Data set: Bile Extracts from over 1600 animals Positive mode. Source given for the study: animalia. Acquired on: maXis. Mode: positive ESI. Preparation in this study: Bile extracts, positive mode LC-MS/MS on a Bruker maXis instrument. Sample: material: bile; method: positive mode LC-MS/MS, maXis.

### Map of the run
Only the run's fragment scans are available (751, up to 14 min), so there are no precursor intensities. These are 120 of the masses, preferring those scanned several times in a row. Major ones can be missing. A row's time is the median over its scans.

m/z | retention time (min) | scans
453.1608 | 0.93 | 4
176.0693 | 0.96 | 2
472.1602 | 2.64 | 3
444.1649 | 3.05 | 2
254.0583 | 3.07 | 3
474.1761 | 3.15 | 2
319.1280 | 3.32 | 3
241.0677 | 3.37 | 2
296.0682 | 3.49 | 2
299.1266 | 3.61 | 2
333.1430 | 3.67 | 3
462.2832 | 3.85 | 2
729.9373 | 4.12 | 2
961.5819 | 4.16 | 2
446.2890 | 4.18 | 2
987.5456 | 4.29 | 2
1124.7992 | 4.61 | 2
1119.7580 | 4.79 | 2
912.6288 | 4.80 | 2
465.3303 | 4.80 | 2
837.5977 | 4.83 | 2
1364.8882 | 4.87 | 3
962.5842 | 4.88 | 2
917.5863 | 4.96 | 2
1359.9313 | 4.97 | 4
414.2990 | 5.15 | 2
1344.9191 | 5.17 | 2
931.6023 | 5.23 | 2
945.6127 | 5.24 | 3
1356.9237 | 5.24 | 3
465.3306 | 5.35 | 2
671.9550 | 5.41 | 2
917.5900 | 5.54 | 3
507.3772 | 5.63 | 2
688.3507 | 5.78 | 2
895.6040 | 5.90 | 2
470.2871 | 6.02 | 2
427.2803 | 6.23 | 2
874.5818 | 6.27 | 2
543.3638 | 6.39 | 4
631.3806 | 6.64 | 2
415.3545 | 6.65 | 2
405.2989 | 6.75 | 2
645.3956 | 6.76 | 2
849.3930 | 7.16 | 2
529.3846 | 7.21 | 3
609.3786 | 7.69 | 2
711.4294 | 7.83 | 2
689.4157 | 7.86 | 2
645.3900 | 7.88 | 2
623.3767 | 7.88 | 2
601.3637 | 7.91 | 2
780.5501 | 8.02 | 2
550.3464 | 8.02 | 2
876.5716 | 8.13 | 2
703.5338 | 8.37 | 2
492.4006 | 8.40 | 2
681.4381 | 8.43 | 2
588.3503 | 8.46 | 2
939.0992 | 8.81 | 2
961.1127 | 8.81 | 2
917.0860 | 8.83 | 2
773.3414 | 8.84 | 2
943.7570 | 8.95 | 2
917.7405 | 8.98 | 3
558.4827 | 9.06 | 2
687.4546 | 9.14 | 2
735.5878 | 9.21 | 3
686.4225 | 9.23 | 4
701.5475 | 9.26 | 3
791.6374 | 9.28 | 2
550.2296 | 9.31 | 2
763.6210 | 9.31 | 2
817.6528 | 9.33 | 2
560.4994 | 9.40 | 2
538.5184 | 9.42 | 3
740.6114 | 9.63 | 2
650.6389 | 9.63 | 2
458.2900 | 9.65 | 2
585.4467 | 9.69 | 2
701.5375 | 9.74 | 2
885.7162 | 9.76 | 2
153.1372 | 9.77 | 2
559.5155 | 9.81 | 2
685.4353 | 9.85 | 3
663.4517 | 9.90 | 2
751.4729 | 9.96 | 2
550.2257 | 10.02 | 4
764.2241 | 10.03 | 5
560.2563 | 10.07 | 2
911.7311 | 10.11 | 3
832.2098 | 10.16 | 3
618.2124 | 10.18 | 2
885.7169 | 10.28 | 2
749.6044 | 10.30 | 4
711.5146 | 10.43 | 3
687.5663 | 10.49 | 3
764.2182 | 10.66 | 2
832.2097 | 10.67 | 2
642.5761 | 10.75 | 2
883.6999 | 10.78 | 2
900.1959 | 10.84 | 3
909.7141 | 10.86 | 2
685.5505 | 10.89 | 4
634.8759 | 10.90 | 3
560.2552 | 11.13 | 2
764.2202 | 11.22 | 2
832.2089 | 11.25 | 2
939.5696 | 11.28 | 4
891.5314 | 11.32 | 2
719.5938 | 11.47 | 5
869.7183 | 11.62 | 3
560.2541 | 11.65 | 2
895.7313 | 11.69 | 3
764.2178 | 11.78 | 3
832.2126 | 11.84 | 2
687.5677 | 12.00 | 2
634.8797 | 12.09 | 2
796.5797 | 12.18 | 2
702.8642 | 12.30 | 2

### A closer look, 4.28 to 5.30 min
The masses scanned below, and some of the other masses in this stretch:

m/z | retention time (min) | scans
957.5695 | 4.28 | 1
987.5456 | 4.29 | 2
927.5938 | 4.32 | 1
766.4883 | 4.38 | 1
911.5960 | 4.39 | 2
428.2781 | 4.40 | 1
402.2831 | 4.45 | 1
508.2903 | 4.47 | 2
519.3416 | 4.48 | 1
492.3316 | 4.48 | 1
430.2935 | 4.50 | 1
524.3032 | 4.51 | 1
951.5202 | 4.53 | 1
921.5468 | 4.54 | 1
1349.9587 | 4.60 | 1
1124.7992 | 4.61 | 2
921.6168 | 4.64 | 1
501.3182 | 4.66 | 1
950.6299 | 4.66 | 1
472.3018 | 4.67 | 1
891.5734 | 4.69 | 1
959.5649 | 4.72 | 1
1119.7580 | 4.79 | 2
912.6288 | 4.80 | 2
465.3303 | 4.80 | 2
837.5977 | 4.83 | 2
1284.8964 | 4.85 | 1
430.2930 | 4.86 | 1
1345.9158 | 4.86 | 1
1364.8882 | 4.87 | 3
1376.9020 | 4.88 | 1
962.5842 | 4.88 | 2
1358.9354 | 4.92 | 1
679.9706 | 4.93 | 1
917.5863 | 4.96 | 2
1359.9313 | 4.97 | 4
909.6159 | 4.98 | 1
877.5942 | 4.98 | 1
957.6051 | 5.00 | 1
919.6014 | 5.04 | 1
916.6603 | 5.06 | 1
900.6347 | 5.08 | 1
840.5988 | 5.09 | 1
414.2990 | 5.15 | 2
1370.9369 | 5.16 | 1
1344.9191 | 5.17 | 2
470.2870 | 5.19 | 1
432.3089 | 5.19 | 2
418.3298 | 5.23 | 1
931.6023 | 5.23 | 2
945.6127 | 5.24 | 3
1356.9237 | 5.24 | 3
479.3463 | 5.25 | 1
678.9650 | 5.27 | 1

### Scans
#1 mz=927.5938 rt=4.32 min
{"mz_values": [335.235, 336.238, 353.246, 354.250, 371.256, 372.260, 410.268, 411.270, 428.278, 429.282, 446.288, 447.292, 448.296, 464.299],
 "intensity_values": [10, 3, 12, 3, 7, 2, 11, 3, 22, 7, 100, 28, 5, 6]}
Best ion formula, uncertain: C52H83N2O12+. Likely class: Steroids and steroid derivatives.
Peak formulas, by exact mass: 335.235 = C24H31O+; 353.246 = C24H33O2+; 371.256 = C24H35O3+; 410.268 = C26H36NO3+; 428.278 = C26H38NO4+; 446.288 = C26H40NO5+; 464.299 = C26H42NO6+

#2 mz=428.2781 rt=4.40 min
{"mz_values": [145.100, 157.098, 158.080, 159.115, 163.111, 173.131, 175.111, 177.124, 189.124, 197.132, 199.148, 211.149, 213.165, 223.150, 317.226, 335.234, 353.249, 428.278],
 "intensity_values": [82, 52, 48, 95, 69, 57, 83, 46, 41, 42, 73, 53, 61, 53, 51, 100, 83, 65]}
Level 3: related to the [M+H-2H2O]+ ion of glycohyocholic acid, CC(CCC(=O)NCC(=O)O)C1CCC2C3C(O)C(O)C4CC(O)CCC4(C)C3CCC12C, with -H2 (-2.0157 Da). (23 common, 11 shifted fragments) Ion formula C26H38NO4+. The link is tentative.
Peak formulas, by exact mass: 145.100 = C11H13+; 158.080 = C7H12NO3+; 159.115 = C12H15+; 163.111 = C11H15O+; 173.131 = C13H17+; 175.111 = C12H15O+; 197.132 = C15H17+; 199.148 = C15H19+; 317.226 = C24H29+; 335.234 = C24H31O+; 353.249 = C24H33O2+; 428.278 = C26H38NO4+ (precursor)

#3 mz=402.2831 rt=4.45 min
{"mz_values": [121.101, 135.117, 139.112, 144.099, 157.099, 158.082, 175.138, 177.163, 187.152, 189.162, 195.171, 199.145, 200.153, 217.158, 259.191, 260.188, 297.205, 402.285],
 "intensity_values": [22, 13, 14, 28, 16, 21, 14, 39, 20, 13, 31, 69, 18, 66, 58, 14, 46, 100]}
Likely formula C21H39NO6 ([M+H]+, ion C21H40NO6+). This scan alone may not settle the call.
Peak formulas, by exact mass: 121.101 = C9H13+; 135.117 = C10H15+; 139.112 = C9H15O+; 157.099 = C12H13+; 158.082 = C7H12NO3+; 177.163 = C13H21+; 189.162 = C14H21+; 217.158 = C15H21O+; 259.191 = C14H27O4+; 297.205 = C17H29O4+; 402.285 = C21H40NO6+ (precursor)

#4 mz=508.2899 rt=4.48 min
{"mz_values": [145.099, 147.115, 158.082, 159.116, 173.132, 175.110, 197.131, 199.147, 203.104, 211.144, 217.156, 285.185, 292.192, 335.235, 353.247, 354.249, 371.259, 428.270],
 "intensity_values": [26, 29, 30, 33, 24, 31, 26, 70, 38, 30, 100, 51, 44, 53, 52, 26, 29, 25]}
Best ion formula, uncertain: C27H42NO8+.
Peak formulas, by exact mass: 145.099 = C11H13+; 147.115 = C11H15+; 158.082 = C7H12NO3+; 159.116 = C12H15+; 173.132 = C13H17+; 175.110 = C12H15O+; 197.131 = C15H17+; 199.147 = C15H19+; 203.104 = C13H15O2+; 217.156 = C15H21O+; 285.185 = C19H25O2+; 335.235 = C24H31O+; 353.247 = C24H33O2+; 354.249 = C16H36NO7+; 371.259 = C24H35O3+

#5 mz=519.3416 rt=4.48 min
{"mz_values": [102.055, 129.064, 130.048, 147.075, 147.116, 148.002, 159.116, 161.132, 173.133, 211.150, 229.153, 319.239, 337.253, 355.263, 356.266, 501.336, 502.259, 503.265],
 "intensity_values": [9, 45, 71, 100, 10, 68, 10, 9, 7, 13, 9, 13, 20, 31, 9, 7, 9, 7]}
Tentatively 7-oxoglutaminolithocholic acid, CC(CCC(=O)NC(CCC(N)=O)C(=O)O)C1CCC2C3C(=O)CC4CC(O)CCC4(C)C3CCC12C or a related isomer (C29H46N2O6, [M+H]+). Likely class: Steroids and steroid derivatives.
Peak formulas, by exact mass: 102.055 = C4H8NO2+; 129.064 = C5H9N2O2+; 130.048 = C5H8NO3+; 147.075 = C5H11N2O3+; 147.116 = C11H15+; 159.116 = C12H15+; 161.132 = C12H17+; 173.133 = C13H17+; 229.153 = C11H21N2O3+; 319.239 = C19H31N2O2+; 337.253 = C24H33O+; 355.263 = C24H35O2+

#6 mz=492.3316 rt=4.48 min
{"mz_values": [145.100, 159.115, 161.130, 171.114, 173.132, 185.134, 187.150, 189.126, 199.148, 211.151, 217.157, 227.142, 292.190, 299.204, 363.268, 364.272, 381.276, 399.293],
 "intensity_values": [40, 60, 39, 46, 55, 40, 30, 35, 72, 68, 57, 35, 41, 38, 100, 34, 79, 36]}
Best ion formula, uncertain: C28H46NO6+.
Peak formulas, by exact mass: 145.100 = C11H13+; 159.115 = C12H15+; 171.114 = C13H15+; 173.132 = C13H17+; 189.126 = C13H17O+; 199.148 = C15H19+; 217.157 = C15H21O+; 227.142 = C16H19O+; 292.190 = C17H26NO3+; 363.268 = C26H35O+; 381.276 = C26H37O2+

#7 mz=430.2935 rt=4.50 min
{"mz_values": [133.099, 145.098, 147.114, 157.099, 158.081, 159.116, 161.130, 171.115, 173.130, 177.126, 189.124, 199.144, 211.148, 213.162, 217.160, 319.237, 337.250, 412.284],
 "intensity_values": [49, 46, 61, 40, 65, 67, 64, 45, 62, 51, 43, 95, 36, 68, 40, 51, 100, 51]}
[M+H-2H2O]+ of C26H43NO6; best candidate, uncertain: glycohyocholic acid, CC(CCC(=O)NCC(=O)O)C1CCC2C3C(O)C(O)C4CC(O)CCC4(C)C3CCC12C. Likely class: Steroids and steroid derivatives.
Chance of each structure for C26H43NO6 [M+H-2H2O]+: glycohyocholic acid, CC(CCC(=O)NCC(=O)O)C1CCC2C3C(O)C(O)C4CC(O)CCC4(C)C3CCC12C, p=0.55; other, p=0.45
Peak formulas, by exact mass: 133.099 = C10H13+; 157.099 = C12H13+; 158.081 = C7H12NO3+; 159.116 = C12H15+; 171.115 = C13H15+; 173.130 = C13H17+; 177.126 = C12H17O+; 211.148 = C16H19+; 213.162 = C16H21+; 337.250 = C24H33O+; 412.284 = C26H38NO3+

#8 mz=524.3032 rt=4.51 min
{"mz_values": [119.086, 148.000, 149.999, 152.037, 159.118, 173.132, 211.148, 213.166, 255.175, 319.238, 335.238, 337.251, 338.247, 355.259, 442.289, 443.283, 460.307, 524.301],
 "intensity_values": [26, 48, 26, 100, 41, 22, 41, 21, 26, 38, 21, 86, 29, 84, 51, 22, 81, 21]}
Low-mass fragments fit 173.132 C13H17+. Ranked ion formulas (unconfirmed): C28H46NO6S+ 0.42.

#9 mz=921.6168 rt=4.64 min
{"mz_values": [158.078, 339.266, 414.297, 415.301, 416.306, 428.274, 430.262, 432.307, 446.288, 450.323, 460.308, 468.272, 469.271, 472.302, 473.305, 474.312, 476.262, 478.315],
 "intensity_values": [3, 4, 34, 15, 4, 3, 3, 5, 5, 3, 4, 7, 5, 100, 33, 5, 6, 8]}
Composition C52H86N2NaO10+; not identified further. Likely class: Steroids and steroid derivatives.

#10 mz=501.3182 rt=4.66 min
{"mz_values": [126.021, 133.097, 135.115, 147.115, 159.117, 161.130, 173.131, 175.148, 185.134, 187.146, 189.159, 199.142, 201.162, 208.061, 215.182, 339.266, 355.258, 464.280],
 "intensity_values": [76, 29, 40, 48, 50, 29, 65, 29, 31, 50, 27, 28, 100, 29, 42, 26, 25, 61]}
Likely formula C30H44O6 ([M+H]+, ion C30H45O6+). This scan alone may not settle the call.
Peak formulas, by exact mass: 135.115 = C10H15+; 147.115 = C11H15+; 159.117 = C12H15+; 161.130 = C12H17+; 173.131 = C13H17+; 175.148 = C13H19+; 187.146 = C14H19+; 201.162 = C15H21+; 339.266 = C24H35O+

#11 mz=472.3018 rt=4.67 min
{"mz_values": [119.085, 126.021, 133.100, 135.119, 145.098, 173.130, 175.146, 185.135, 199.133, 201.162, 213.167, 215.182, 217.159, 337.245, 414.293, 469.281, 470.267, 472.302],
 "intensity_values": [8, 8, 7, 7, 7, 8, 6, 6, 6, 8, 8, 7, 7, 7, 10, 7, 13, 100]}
Best ion formula, uncertain: C26H43NNaO5+. This scan alone may not settle the call.
Peak formulas, by exact mass: 119.085 = C9H11+; 133.100 = C10H13+; 199.133 = C11H19O3+; 217.159 = C15H21O+; 414.293 = C24H41NNaO3+; 472.302 = C26H43NNaO5+ (precursor)

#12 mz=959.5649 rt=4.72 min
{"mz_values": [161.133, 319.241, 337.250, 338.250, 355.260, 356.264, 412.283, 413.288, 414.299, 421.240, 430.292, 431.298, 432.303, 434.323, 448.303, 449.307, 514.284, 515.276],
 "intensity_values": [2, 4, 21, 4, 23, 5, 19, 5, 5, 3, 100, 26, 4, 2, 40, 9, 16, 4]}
Best ion formula, uncertain: C52H85KN2NaO10+. Another ion of the same compound would help confirm this.
Peak formulas, by exact mass: 338.250 = C16H36NO6+; 514.284 = C35H41KN+

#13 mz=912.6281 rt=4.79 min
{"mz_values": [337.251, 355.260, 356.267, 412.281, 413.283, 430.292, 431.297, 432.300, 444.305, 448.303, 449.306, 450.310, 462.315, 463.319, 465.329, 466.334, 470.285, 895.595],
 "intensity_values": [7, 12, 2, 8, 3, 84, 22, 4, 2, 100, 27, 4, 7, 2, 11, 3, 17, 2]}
Likely formula C26H41NO5 ([2M+NH4]+, ion C52H86N3O10+). Likely class: Steroids and steroid derivatives. Another ion of the same compound would help confirm this.
Peak formulas, by exact mass: 337.251 = C24H33O+; 465.329 = C26H45N2O5+

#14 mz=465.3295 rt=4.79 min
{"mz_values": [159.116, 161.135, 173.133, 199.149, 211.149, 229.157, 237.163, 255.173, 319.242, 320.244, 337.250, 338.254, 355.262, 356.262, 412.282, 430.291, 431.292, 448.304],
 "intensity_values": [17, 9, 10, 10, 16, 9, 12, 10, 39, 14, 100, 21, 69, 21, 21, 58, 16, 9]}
Tentatively 7-oxo-glycolithocholate, CC(CCC(=O)NCC(=O)O)C1CCC2C3C(=O)CC4CC(O)CCC4(C)C3CCC12C or a related isomer (C26H41NO5, [M+NH4]+). Likely class: Steroids and steroid derivatives.
Chance of each structure for C26H41NO5 [M+NH4]+: 7-oxo-glycolithocholate, CC(CCC(=O)NCC(=O)O)C1CCC2C3C(=O)CC4CC(O)CCC4(C)C3CCC12C, p=0.37; other, p=0.63
Peak formulas, by exact mass: 159.116 = C12H15+; 173.133 = C13H17+; 199.149 = C15H19+; 211.149 = C16H19+; 229.157 = C16H21O+; 237.163 = C18H21+; 255.173 = C18H23O+; 319.242 = C24H31+; 337.250 = C24H33O+; 355.262 = C24H35O2+; 412.282 = C26H38NO3+; 430.291 = C26H40NO4+; 448.304 = C26H42NO5+

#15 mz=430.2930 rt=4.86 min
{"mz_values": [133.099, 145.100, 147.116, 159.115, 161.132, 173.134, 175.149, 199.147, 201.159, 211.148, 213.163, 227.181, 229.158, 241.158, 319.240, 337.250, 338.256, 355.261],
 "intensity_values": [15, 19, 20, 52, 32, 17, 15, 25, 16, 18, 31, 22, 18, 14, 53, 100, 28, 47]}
Appears at about the same time as scan 14, and together they fit one molecule, C26H41NO5, as [M+NH4]+ there and [M+H-H2O]+ here. So this ion is probably C26H40NO4+.
Peak formulas, by exact mass: 133.099 = C10H13+; 145.100 = C11H13+; 147.116 = C11H15+; 159.115 = C12H15+; 161.132 = C12H17+; 199.147 = C15H19+; 211.148 = C16H19+; 213.163 = C16H21+; 229.158 = C16H21O+; 241.158 = C17H21O+; 319.240 = C24H31+; 337.250 = C24H33O+; 355.261 = C24H35O2+

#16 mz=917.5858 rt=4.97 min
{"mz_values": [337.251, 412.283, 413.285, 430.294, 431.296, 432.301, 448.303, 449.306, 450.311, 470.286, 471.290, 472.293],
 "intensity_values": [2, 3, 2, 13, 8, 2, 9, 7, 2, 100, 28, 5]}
Best ion formula, uncertain: C52H82N2NaO10+.

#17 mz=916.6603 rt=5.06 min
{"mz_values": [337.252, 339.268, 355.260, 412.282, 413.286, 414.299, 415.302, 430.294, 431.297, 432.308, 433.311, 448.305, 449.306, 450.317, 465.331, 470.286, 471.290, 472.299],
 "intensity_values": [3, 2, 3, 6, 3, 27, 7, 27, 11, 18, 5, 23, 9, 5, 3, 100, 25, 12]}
[2M+NH4]+ of C26H43NO5, probably glycodeoxycholic acid, CC(CCC(=O)NCC(=O)O)C1CCC2C3CCC4CC(O)CCC4(C)C3CC(O)C12C. Likely class: Steroids and steroid derivatives. Another ion of the same compound would help confirm this.
Peak formulas, by exact mass: 414.299 = C26H40NO3+; 430.294 = C26H40NO4+; 448.305 = C26H42NO5+

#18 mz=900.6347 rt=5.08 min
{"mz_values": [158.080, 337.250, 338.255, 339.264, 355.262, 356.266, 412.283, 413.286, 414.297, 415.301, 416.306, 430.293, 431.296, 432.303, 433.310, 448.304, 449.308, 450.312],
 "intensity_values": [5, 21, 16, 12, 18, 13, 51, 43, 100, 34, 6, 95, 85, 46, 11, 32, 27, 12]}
Composition C52H87N2O10+; not identified further. The selected precursor is its M+1 isotope peak.

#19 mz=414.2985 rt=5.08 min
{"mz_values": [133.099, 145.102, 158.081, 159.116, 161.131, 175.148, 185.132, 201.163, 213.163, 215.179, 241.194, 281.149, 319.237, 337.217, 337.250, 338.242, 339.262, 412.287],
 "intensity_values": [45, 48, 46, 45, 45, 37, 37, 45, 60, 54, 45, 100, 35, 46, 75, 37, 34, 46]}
Composition C26H40NO3+; not identified further. Likely class: Steroids and steroid derivatives.
Peak formulas, by exact mass: 133.099 = C10H13+; 145.102 = C11H13+; 158.081 = C7H12NO3+; 159.116 = C12H15+; 161.131 = C12H17+; 175.148 = C13H19+; 185.132 = C14H17+; 201.163 = C15H21+; 213.163 = C16H21+; 215.179 = C16H23+; 241.194 = C18H25+; 319.237 = C24H31+; 337.217 = C23H29O2+; 337.250 = C24H33O+

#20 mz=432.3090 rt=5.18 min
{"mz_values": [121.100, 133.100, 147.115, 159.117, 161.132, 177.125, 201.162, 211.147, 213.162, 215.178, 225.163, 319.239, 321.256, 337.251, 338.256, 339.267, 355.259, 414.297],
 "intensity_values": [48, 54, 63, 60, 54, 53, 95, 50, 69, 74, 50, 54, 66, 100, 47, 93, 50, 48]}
Composition C26H42NO4+; not identified further. Likely class: Steroids and steroid derivatives.
Peak formulas, by exact mass: 121.100 = C9H13+; 133.100 = C10H13+; 147.115 = C11H15+; 159.117 = C12H15+; 161.132 = C12H17+; 177.125 = C12H17O+; 201.162 = C15H21+; 211.147 = C16H19+; 213.162 = C16H21+; 215.178 = C16H23+; 225.163 = C17H21+; 319.239 = C24H31+; 321.256 = C24H33+; 337.251 = C24H33O+; 339.267 = C24H35O+; 355.259 = C24H35O2+; 414.297 = C26H40NO3+

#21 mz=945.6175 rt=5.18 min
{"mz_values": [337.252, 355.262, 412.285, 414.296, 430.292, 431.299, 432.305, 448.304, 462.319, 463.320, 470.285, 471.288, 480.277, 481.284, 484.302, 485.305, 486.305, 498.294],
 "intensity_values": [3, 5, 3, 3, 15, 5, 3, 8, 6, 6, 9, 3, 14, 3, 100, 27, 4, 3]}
Likely formula C27H43NO5 ([2M+Na]+, ion C54H86N2NaO10+). Likely class: Steroids and steroid derivatives. Another ion of the same compound would help confirm this.

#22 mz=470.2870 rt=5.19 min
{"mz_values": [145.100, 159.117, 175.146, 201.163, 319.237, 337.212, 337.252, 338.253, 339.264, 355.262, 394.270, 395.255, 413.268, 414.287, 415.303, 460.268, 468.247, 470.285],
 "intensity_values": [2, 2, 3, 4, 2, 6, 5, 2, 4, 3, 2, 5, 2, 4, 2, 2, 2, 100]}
Precursor loses C2H5NO2 to 395.255. Low-mass fragments fit 159.117 C12H15+.

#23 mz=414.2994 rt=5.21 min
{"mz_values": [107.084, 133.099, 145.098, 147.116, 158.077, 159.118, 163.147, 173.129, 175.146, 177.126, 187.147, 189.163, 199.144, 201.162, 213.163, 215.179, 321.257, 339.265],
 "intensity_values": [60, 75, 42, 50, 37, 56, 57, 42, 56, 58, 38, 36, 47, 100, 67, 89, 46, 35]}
[M+H-2H2O]+ of C26H43NO5; best candidate, uncertain: Glycoursodeoxycholic acid, CC(CCC(=O)NCC(=O)O)C1CCC2C3C(O)CC4CC(O)CCC4(C)C3CCC12C. Likely class: Steroids and steroid derivatives.
Chance of each structure for C26H43NO5 [M+H-2H2O]+: Glycoursodeoxycholic acid, CC(CCC(=O)NCC(=O)O)C1CCC2C3C(O)CC4CC(O)CCC4(C)C3CCC12C, p=0.66; Glycohyodeoxycholic acid, CC(CCC(=O)NCC(=O)O)C1CCC2C3CC(O)C4CC(O)CCC4(C)C3CCC12C, p=0.05; glycodeoxycholic acid, CC(CCC(=O)NCC(=O)O)C1CCC2C3CCC4CC(O)CCC4(C)C3CC(O)C12C, p=0.05; other, p=0.24
Peak formulas, by exact mass: 107.084 = C8H11+; 147.116 = C11H15+; 163.147 = C12H19+; 175.146 = C13H19+; 177.126 = C12H17O+; 187.147 = C14H19+; 189.163 = C14H21+; 201.162 = C15H21+; 213.163 = C16H21+; 215.179 = C16H23+; 321.257 = C24H33+; 339.265 = C24H35O+

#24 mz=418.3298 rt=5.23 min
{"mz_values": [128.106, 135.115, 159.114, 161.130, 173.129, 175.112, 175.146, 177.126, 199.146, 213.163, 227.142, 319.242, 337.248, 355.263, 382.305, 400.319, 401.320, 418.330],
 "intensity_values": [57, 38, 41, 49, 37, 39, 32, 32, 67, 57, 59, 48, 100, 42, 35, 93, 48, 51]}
Likely formula C26H43NO3 ([M+H]+, ion C26H44NO3+). Likely class: Steroids and steroid derivatives.
Chance of each structure: CC(CCC(=O)N(C)C)C1CCC2C3C(=O)CC4CC(O)CCC4(C)C3CCC12C as [M+H]+ (in silico), p=0.13; CC(CCC(=O)N(C)C)C1CCC2C3CCC4CC(O)C5CC4(CO5)C3CCC12C as [M+H]+, p=0.04; CC(CCC(=O)N(C)C)C1CCC2C3C(O)C(O)C4CC(O)CCC4(C)C3CCC12C as [M+H-H2O]+ (in silico), p=0.03; other, p=0.80
Peak formulas, by exact mass: 128.106 = C7H14NO+; 175.112 = C12H15O+; 175.146 = C13H19+; 177.126 = C12H17O+; 199.146 = C15H19+; 213.163 = C16H21+; 227.142 = C16H19O+; 319.242 = C24H31+; 337.248 = C24H33O+; 355.263 = C24H35O2+; 382.305 = C26H40NO+; 400.319 = C26H42NO2+; 418.330 = C26H44NO3+ (precursor)

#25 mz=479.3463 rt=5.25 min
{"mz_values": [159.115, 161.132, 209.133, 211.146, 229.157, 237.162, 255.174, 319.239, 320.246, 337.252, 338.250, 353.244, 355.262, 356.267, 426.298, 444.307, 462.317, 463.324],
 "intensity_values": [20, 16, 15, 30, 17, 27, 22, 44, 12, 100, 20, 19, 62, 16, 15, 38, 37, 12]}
Elutes with scan 21, and the two masses fit one molecule, C27H43NO5, as [2M+Na]+ there and [M+NH4]+ here. The ion is then C27H47N2O5+.
Chance of each structure for C27H43NO5 [M+NH4]+: 7-oxoalaninolithocholic acid, CC(NC(=O)CCC(C)C1CCC2C3C(=O)CC4CC(O)CCC4(C)C3CCC12C)C(=O)O, p=0.46; other, p=0.54
Peak formulas, by exact mass: 159.115 = C12H15+; 161.132 = C12H17+; 209.133 = C16H17+; 211.146 = C16H19+; 229.157 = C16H21O+; 237.162 = C18H21+; 255.174 = C18H23O+; 337.252 = C24H33O+; 355.262 = C24H35O2+; 426.298 = C27H40NO3+; 444.307 = C27H42NO4+; 462.317 = C27H44NO5+

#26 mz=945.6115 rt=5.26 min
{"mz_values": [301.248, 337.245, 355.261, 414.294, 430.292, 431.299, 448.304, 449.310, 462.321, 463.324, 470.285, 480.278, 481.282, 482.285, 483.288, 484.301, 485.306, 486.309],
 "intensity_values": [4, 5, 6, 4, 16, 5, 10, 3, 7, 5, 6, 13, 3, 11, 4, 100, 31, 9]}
Likely formula C27H43NO5 ([2M+Na]+, ion C54H86N2NaO10+). Likely class: Steroids and steroid derivatives. Another ion of the same compound would help confirm this.

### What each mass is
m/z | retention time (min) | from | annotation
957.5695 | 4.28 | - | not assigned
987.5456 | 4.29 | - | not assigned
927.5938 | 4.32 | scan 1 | tentatively C52H83N2O12+
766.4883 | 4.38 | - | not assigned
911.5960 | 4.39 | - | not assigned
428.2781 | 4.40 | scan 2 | C26H38NO4+
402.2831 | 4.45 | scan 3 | probably C21H39NO6 [M+H]+
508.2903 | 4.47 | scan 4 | tentatively C27H42NO8+
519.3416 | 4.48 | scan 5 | tentatively 7-oxoglutaminolithocholic acid or an isomer, C29H46N2O6 [M+H]+
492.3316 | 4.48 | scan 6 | tentatively C28H46NO6+
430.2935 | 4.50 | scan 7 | tentatively glycohyocholic acid, C26H43NO6 [M+H-2H2O]+
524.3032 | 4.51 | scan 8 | not assigned
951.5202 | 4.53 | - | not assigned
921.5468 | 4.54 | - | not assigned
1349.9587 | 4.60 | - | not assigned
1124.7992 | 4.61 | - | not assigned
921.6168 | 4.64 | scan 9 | C52H86N2NaO10+
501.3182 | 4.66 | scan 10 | probably C30H44O6 [M+H]+
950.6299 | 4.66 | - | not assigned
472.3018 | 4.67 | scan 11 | tentatively C26H43NNaO5+
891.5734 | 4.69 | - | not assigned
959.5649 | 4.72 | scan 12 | tentatively C52H85KN2NaO10+
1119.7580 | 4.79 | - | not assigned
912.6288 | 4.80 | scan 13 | probably C26H41NO5 [2M+NH4]+
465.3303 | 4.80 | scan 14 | tentatively 7-oxo-glycolithocholate or an isomer, C26H41NO5 [M+NH4]+
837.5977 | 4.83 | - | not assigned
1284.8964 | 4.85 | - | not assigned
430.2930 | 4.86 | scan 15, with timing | probably [M+H-H2O]+ of the molecule that gives 465.3303 (tentatively 7-oxo-glycolithocholate or an isomer)
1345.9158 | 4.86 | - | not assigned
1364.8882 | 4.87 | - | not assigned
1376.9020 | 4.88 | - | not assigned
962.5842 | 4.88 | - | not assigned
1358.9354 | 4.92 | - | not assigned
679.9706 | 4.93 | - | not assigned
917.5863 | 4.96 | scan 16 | tentatively C52H82N2NaO10+
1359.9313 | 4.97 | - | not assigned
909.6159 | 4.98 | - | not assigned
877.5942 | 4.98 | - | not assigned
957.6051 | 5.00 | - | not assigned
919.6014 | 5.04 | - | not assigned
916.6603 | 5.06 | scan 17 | likely glycodeoxycholic acid, C26H43NO5 [2M+NH4]+
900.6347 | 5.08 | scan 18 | perhaps an isotope peak of C52H87N2O10+
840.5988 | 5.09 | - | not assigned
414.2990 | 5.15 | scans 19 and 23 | tentatively Glycoursodeoxycholic acid, C26H43NO5 [M+H-2H2O]+
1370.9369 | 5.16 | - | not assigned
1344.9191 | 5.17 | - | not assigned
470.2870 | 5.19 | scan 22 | not assigned
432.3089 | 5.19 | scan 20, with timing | probably [M+H-H2O]+ of the molecule that gives 414.2990 (tentatively Glycoursodeoxycholic acid)
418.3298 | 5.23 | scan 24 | probably C26H43NO3 [M+H]+
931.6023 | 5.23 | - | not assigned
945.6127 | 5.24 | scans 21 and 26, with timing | probably [2M+Na]+ of the molecule that gives 479.3463 (C27H43NO5)
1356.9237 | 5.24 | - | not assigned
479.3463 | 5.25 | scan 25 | probably C27H43NO5 [M+NH4]+
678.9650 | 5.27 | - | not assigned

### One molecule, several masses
- At 4.80 min, 2 masses probably come from one molecule, tentatively 7-oxo-glycolithocholate or an isomer (C26H41NO5): 465.3303 [M+NH4]+ and 430.2930 [M+H-H2O]+.
- At 5.15 min, 2 masses probably come from one molecule, tentatively Glycoursodeoxycholic acid (C26H43NO5): 414.2990 [M+H-2H2O]+ and 432.3089 [M+H-H2O]+.
- At 5.25 min, 2 masses probably come from one molecule, C27H43NO5: 479.3463 [M+NH4]+ and 945.6127 [2M+Na]+.